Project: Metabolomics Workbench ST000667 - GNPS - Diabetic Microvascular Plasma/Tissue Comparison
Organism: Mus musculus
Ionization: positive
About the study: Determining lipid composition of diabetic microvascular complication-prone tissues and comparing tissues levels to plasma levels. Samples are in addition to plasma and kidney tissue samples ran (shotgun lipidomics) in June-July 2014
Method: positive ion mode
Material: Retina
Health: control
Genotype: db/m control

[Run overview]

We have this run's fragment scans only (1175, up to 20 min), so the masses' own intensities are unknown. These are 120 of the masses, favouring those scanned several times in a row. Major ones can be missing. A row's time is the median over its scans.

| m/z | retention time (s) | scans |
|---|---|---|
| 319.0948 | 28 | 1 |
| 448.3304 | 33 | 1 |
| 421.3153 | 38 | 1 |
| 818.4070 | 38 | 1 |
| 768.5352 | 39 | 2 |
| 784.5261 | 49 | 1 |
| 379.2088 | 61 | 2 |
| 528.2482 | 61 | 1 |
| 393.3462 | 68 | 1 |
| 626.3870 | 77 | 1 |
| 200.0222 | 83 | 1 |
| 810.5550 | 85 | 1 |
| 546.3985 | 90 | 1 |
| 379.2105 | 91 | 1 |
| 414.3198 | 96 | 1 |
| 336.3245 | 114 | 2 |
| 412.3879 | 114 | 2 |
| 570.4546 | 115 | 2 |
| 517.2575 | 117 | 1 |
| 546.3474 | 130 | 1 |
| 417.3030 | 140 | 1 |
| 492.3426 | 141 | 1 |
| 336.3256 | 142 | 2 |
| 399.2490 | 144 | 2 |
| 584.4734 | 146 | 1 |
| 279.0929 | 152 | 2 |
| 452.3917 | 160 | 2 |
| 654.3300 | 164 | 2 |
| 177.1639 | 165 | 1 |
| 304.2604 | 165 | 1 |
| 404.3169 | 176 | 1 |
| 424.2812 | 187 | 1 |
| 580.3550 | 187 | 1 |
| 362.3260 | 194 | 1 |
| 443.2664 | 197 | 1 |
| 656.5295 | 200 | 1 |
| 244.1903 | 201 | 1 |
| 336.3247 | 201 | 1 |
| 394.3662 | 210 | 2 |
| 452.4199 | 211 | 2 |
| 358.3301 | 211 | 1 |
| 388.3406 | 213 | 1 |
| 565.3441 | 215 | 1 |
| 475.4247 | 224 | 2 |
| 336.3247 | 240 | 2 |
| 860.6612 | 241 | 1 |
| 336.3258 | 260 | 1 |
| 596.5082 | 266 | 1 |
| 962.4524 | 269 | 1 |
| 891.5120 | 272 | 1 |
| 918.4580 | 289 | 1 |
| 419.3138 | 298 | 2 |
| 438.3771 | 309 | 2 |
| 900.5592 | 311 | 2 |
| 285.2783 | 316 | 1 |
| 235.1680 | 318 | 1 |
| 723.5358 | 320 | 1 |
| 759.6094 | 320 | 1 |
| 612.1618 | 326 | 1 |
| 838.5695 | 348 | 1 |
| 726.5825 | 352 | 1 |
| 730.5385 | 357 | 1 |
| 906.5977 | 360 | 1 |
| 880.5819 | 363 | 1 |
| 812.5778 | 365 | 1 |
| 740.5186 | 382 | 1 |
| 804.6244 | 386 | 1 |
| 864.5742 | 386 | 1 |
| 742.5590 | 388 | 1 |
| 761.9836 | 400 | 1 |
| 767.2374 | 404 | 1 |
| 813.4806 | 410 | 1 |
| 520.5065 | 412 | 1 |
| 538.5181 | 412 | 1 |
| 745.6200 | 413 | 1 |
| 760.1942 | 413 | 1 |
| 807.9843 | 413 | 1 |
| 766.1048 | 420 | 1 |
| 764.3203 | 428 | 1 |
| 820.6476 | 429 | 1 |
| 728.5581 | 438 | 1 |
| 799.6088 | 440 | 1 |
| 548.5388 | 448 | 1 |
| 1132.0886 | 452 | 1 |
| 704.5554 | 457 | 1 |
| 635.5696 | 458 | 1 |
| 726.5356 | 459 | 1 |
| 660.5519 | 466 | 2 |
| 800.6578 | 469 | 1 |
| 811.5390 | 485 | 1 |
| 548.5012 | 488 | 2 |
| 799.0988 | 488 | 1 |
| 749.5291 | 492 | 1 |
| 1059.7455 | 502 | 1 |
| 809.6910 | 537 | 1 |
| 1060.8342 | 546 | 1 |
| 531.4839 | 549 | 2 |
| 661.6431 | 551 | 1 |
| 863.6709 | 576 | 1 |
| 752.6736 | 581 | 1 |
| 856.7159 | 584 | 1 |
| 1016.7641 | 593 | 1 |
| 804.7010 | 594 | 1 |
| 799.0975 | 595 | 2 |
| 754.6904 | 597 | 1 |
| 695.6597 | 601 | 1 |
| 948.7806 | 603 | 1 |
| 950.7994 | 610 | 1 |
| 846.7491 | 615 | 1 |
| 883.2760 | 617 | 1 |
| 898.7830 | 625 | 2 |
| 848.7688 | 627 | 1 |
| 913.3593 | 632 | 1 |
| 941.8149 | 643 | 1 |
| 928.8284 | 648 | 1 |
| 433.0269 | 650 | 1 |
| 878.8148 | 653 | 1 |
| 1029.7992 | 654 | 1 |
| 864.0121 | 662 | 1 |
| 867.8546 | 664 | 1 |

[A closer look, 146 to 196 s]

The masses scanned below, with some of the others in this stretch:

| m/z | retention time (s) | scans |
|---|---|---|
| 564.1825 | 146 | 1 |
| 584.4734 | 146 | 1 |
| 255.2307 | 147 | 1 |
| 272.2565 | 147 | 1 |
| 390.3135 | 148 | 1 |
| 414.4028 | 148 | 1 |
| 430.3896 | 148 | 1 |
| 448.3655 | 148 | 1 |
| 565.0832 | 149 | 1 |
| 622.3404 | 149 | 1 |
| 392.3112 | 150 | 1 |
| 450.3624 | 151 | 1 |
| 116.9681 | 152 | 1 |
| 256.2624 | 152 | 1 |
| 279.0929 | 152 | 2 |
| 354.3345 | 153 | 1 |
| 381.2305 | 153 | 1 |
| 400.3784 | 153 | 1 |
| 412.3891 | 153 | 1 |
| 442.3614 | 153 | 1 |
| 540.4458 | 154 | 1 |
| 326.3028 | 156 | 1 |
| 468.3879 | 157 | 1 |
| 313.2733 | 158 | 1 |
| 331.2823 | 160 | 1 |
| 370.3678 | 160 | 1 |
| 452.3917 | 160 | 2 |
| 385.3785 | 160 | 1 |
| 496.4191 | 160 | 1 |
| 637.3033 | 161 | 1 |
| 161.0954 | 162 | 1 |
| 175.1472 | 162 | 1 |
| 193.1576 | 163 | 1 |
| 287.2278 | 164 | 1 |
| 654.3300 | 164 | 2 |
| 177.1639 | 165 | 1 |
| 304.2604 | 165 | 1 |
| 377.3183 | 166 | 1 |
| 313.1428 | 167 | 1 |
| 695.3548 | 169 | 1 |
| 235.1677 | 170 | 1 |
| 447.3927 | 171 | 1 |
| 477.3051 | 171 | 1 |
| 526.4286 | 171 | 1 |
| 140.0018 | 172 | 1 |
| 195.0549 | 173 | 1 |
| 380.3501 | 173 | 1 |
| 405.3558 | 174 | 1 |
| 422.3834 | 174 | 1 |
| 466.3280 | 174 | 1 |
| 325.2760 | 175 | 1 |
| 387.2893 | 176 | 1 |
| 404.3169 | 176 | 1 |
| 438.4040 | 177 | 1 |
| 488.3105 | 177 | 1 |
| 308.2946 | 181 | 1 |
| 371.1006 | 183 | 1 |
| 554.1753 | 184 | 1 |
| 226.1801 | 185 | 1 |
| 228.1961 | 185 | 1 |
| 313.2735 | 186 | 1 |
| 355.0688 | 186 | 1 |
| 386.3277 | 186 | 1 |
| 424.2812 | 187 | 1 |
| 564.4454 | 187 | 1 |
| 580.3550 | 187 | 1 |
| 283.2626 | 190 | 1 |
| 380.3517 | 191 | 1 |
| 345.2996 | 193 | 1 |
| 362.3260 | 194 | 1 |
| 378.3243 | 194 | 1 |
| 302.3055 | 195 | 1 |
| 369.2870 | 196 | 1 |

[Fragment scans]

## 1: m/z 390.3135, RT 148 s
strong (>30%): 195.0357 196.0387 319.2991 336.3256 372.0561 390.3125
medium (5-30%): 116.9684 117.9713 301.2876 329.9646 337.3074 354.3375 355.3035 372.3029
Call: Losses from the precursor: H2O to 372.3029, HCl to 354.3375.

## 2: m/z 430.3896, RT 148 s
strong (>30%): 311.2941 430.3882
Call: Ion formula C25H52NO4+; adduct and structure open. A better scan would help confirm this. Estimated probability 0.92.
Peaks: 430.3882 = precursor; 311.2941 = C20H39O2+

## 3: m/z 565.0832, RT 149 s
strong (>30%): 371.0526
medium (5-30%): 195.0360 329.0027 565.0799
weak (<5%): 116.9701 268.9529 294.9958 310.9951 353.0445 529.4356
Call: Formula candidates: C19H28NaO14P2+ 0.13.

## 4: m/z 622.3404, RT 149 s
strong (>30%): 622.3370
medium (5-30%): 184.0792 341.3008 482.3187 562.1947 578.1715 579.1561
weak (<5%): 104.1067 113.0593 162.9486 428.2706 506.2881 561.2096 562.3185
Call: Losses from the precursor: C2H4O2 to 562.3185. Fragments with one fitting formula: 104.1067 C5H14NO+.

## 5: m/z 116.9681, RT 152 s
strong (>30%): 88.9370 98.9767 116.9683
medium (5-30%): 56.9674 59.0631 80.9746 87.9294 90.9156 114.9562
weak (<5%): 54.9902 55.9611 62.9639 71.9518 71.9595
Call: Likely inorganic or metal-containing ion. Estimated probability 0.80.

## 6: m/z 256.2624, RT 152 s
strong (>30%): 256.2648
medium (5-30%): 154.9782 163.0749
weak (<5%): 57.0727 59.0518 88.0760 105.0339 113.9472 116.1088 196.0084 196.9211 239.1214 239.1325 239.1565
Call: Best ion formula, uncertain: C16H34NO+. The call may need more than this one scan.

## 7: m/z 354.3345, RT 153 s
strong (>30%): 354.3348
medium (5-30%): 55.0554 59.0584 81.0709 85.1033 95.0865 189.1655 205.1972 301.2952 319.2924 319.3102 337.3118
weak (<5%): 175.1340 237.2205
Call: Best ion formula, uncertain: C22H44NO2+.

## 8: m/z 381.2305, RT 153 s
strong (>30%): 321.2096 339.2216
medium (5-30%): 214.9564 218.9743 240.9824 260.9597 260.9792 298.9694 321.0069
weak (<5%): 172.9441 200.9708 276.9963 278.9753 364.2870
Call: Losses from the precursor: C2H2O to 339.2216, C2H4O2 to 321.2096.

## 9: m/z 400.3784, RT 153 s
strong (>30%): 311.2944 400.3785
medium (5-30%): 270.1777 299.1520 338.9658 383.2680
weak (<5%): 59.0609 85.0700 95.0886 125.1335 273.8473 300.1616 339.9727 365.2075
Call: Best ion formula, uncertain: C24H50NO3+. A better scan would help confirm this. Estimated probability 0.86.
Peaks: 400.3785 = precursor; 311.2944 = C20H39O2+; 125.1335 = C9H17+

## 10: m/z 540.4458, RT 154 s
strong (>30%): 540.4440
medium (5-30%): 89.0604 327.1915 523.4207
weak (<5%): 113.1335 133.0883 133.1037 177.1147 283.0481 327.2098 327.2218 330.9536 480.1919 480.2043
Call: Likely formula C28H58O8 ([M+NH4]+, ion C28H62NO8+). A better scan would help confirm this. Estimated probability 0.76.
Peaks: 540.4440 = precursor; 523.4207 = C28H59O8+
Candidates for C28H58O8 [M+NH4]+, with the chance of each: CCCCCCCCCCCCCCOCCOCCOCCOCCOCCOCCOCCO 0.19; CCCCCCCCCCCCC(C)OCCOCCOCCOCCOCCOCCOCCO (in silico) 0.04; something else 0.77

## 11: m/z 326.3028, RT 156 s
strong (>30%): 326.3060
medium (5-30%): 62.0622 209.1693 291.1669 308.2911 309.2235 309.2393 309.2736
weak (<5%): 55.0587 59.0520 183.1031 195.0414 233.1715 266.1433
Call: Ion formula C20H40NO2+; adduct and structure open.

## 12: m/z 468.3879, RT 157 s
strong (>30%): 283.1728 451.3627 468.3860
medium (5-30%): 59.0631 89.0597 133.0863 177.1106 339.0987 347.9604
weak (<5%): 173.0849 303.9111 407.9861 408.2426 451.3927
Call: Ion formula C24H54NO7+; adduct and structure open. A better scan would help confirm this.

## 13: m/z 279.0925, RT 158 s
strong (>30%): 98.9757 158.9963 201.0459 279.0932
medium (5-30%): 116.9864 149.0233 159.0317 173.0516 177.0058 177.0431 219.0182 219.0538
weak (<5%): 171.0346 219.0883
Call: Ion formula C18H16OP+; adduct and structure open. Much of the strong signal is not assigned to this ion.

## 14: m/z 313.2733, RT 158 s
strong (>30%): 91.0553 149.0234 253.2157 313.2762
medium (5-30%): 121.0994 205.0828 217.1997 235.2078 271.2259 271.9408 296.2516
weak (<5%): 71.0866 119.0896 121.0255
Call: Losses from the precursor: C3H6 to 271.2259. Fragments with one fitting formula: 91.0553 C7H7+. Possible markers: 91.0553 (benzyl or tropylium).

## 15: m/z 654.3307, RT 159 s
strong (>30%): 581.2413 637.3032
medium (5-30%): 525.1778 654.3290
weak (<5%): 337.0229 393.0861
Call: Best ion formula, uncertain: C33H54NO8P2+. Estimated probability 0.51.
Peaks: 654.3290 = precursor; 637.3032 = C33H51O8P2+; 581.2413 = C29H43O8P2+; 525.1778 = C25H35O8P2+
Candidates for C33H50O8P2 [M+NH4]+, with the chance of each: CC(C)(C)c1ccc(OP2(=O)OCC3(CO2)COP(=O)(Oc2ccc(C(C)(C)C)cc2C(C)(C)C)OC3)c(C(C)(C)C)c1 0.38; something else 0.62

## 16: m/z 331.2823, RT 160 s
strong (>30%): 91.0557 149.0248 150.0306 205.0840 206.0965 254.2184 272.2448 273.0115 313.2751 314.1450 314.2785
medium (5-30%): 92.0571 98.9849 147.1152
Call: Best ion formula, uncertain: C19H39O4+. A better scan would help confirm this.

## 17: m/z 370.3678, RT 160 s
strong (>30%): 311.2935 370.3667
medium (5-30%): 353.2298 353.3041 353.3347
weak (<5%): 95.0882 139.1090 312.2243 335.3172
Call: Losses from the precursor: C3H9N to 311.2935. Formula candidates: C23H48NO2+ 0.49.

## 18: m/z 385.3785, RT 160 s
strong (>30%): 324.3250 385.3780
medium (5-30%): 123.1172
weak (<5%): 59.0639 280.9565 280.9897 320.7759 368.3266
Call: Best ion formula, uncertain: C23H49N2O2+. Estimated probability 0.69.
Peaks: 385.3780 = precursor; 324.3250 = C21H42NO+; 123.1172 = C9H15+

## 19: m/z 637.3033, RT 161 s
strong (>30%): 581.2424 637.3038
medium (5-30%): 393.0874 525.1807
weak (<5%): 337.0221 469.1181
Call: Best ion formula, uncertain: C33H51O8P2+. Another ion of the same compound would help confirm this. Estimated probability 0.62.
Peaks: 637.3038 = precursor; 581.2424 = C29H43O8P2+; 525.1807 = C25H35O8P2+; 469.1181 = C21H27O8P2+; 393.0874 = C15H23O8P2+

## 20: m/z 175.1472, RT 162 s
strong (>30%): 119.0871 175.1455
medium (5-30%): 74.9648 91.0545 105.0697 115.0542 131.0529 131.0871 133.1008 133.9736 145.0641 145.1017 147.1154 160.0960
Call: Losses from the precursor: C2H4 to 147.1154, C3H6 to 133.1008. Fragments with one fitting formula: 145.1017 C11H13+, 133.1008 C10H13+, 105.0697 C8H9+, 91.0545 C7H7+. Possible markers: 91.0545 (benzyl or tropylium).

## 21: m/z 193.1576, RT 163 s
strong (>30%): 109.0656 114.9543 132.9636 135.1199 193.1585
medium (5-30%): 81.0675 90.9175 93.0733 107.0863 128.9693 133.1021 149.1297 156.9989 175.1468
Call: Best ion formula, uncertain: C13H21O+.

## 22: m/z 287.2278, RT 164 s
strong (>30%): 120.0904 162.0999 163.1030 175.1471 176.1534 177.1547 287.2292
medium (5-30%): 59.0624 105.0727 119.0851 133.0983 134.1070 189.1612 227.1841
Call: Unknown.

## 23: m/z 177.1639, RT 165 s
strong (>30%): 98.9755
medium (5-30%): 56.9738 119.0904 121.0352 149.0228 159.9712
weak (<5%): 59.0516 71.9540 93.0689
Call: Best ion formula, uncertain: C13H21+. Possibly formed in the source. Much of the strong signal is not assigned to this ion.

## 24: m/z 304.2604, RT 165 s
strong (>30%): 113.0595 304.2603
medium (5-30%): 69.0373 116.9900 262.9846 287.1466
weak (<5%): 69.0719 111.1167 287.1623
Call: Ion formula C18H35NNaO+; adduct and structure open. Another ion of the same compound would help confirm this.

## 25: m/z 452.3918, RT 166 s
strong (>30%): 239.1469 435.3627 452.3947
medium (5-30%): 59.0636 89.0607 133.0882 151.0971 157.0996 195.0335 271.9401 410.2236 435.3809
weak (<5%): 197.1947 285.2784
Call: Ion formula C24H54NO6+; adduct and structure open. A better scan would help confirm this.

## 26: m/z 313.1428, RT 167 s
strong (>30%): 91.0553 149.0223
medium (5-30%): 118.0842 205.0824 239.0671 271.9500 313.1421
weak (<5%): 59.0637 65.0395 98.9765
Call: [M+H]+ of C19H20O4; probably Benzyl butyl phthalate, CCCCOC(=O)c1ccccc1C(=O)OCc1ccccc1 or a near isomer. Estimated probability 0.81. Class: Benzene and substituted derivatives.
Peaks: 313.1421 = precursor; 149.0223 = C8H5O3+; 91.0553 = C7H7+
Candidates for C19H20O4 [M+H]+, with the chance of each: Benzyl butyl phthalate, CCCCOC(=O)c1ccccc1C(=O)OCc1ccccc1 0.45; something else 0.55

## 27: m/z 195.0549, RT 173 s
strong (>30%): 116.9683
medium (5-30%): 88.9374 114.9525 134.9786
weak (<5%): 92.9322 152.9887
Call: Likely inorganic or metal-containing ion. Estimated probability 0.80.

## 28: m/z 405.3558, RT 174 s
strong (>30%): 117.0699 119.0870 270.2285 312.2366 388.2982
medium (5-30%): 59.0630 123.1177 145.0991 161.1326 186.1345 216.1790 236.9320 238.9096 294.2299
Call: Ion formula C23H49O5+; adduct and structure open. Another ion of the same compound would help confirm this. Much of the strong signal is not assigned to this ion.

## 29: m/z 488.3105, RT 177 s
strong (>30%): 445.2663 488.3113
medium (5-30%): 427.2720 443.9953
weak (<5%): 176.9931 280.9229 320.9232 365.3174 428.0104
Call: Probably LPE O-18:1, C23H48NO6P, as [M+Na]+. Another ion of the same compound would help confirm this. Estimated probability 0.89.
Peaks: 488.3113 = precursor; 445.2663 = C21H43NaO6P+; 365.3174 = C20H46O3P+

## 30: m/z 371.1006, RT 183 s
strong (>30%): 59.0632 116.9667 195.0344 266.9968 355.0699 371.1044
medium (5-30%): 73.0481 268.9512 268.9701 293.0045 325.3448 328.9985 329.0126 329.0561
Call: Likely siloxane background ion. Estimated probability 0.95.

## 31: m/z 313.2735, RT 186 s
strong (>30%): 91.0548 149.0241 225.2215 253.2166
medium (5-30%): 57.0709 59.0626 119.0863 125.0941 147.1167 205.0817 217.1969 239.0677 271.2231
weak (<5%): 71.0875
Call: Fragments with one fitting formula: 91.0548 C7H7+, 57.0709 C4H9+. Possible markers: 91.0548 (benzyl or tropylium).

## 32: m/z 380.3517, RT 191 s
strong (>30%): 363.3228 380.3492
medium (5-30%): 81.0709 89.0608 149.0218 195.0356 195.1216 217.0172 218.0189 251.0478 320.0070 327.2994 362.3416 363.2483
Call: Best ion formula, uncertain: C24H46NO2+.

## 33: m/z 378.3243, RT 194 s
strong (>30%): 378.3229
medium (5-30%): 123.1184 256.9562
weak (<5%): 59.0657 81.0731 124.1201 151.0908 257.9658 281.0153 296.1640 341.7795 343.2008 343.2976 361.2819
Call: Not annotated.

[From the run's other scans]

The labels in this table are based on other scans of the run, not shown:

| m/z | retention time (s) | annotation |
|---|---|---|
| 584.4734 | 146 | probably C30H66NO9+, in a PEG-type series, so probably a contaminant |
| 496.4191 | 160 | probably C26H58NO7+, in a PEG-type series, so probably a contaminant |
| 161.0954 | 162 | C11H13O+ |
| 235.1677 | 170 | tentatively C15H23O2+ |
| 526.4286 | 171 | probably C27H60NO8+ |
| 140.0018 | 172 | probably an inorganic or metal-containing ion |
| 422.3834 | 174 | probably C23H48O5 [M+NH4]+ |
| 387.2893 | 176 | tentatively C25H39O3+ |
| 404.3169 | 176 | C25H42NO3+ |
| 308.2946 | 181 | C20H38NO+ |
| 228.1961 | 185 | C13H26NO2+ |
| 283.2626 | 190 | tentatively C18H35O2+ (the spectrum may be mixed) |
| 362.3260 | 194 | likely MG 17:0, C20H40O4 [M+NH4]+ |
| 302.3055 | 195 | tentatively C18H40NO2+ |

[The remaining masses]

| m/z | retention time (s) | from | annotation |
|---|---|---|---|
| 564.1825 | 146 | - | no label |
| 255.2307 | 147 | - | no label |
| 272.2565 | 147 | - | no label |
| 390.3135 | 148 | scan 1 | no label |
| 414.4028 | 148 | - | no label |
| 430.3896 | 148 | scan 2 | probably C25H52NO4+ |
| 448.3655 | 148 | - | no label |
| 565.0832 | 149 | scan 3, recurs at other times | no label (perhaps background, or a peak's tail) |
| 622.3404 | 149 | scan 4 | no label |
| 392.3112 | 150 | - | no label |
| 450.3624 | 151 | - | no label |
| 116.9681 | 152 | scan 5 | probably an inorganic or metal-containing ion |
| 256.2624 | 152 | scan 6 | tentatively C16H34NO+ |
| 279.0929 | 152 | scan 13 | probably C18H16OP+ (the spectrum may be mixed) |
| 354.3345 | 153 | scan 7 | tentatively C22H44NO2+ |
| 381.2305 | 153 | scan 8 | no label |
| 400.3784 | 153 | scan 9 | tentatively C24H50NO3+ |
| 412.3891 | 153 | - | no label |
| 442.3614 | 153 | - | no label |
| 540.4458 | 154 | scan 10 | probably C28H58O8 [M+NH4]+, in a PEG-type series, so probably a contaminant |
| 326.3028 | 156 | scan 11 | probably C20H40NO2+ |
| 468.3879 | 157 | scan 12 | probably C24H54NO7+ |
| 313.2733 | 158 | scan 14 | no label |
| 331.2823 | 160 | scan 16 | tentatively C19H39O4+ |
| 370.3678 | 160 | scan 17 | no label |
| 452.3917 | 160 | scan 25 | probably C24H54NO6+, in a PEG-type series, so probably a contaminant |
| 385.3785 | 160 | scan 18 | tentatively C23H49N2O2+ |
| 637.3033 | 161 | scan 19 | tentatively C33H51O8P2+ |
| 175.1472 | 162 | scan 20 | no label |
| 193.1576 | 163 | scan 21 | tentatively C13H21O+ |
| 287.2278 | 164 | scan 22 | no label |
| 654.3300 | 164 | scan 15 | tentatively C33H54NO8P2+ |
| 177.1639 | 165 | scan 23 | tentatively C13H21+ (the spectrum may be mixed) |
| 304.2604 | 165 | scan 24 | probably C18H35NNaO+ |
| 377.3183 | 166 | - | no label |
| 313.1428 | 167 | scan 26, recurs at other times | likely Benzyl butyl phthalate or an isomer, C19H20O4 [M+H]+, usually a lab contaminant (perhaps background, or a peak's tail) |
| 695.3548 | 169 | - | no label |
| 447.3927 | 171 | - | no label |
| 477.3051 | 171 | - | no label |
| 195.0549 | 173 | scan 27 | probably an inorganic or metal-containing ion |
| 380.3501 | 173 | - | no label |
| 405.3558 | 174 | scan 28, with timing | probably [M+H]+ of the molecule that gives 422.3834 (C23H48O5) |
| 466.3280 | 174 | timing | probably [M+H]+ of the molecule that gives 488.3105 (likely LPE O-18:1) |
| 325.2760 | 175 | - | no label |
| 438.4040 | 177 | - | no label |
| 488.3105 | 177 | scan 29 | likely LPE O-18:1, C23H48NO6P [M+Na]+ |
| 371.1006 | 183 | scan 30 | probably a siloxane background ion |
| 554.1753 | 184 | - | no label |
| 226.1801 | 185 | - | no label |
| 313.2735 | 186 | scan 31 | no label |
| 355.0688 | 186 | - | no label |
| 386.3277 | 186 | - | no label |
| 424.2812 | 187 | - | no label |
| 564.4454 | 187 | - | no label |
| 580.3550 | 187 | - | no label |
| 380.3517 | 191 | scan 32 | tentatively C24H46NO2+ |
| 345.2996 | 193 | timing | probably [M+H]+ of the molecule that gives 362.3260 (likely MG 17:0) |
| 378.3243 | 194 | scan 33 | no label |
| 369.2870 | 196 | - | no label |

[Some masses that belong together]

- At 174 s, 2 masses probably come from one molecule, C23H48O5: 422.3834 [M+NH4]+ and 405.3558 [M+H]+.
- At 177 s, 2 masses probably come from one molecule, likely LPE O-18:1 (C23H48NO6P): 488.3105 [M+Na]+ and 466.3280 [M+H]+.
- At 194 s, 2 masses probably come from one molecule, likely MG 17:0 (C20H40O4): 362.3260 [M+NH4]+ and 345.2996 [M+H]+.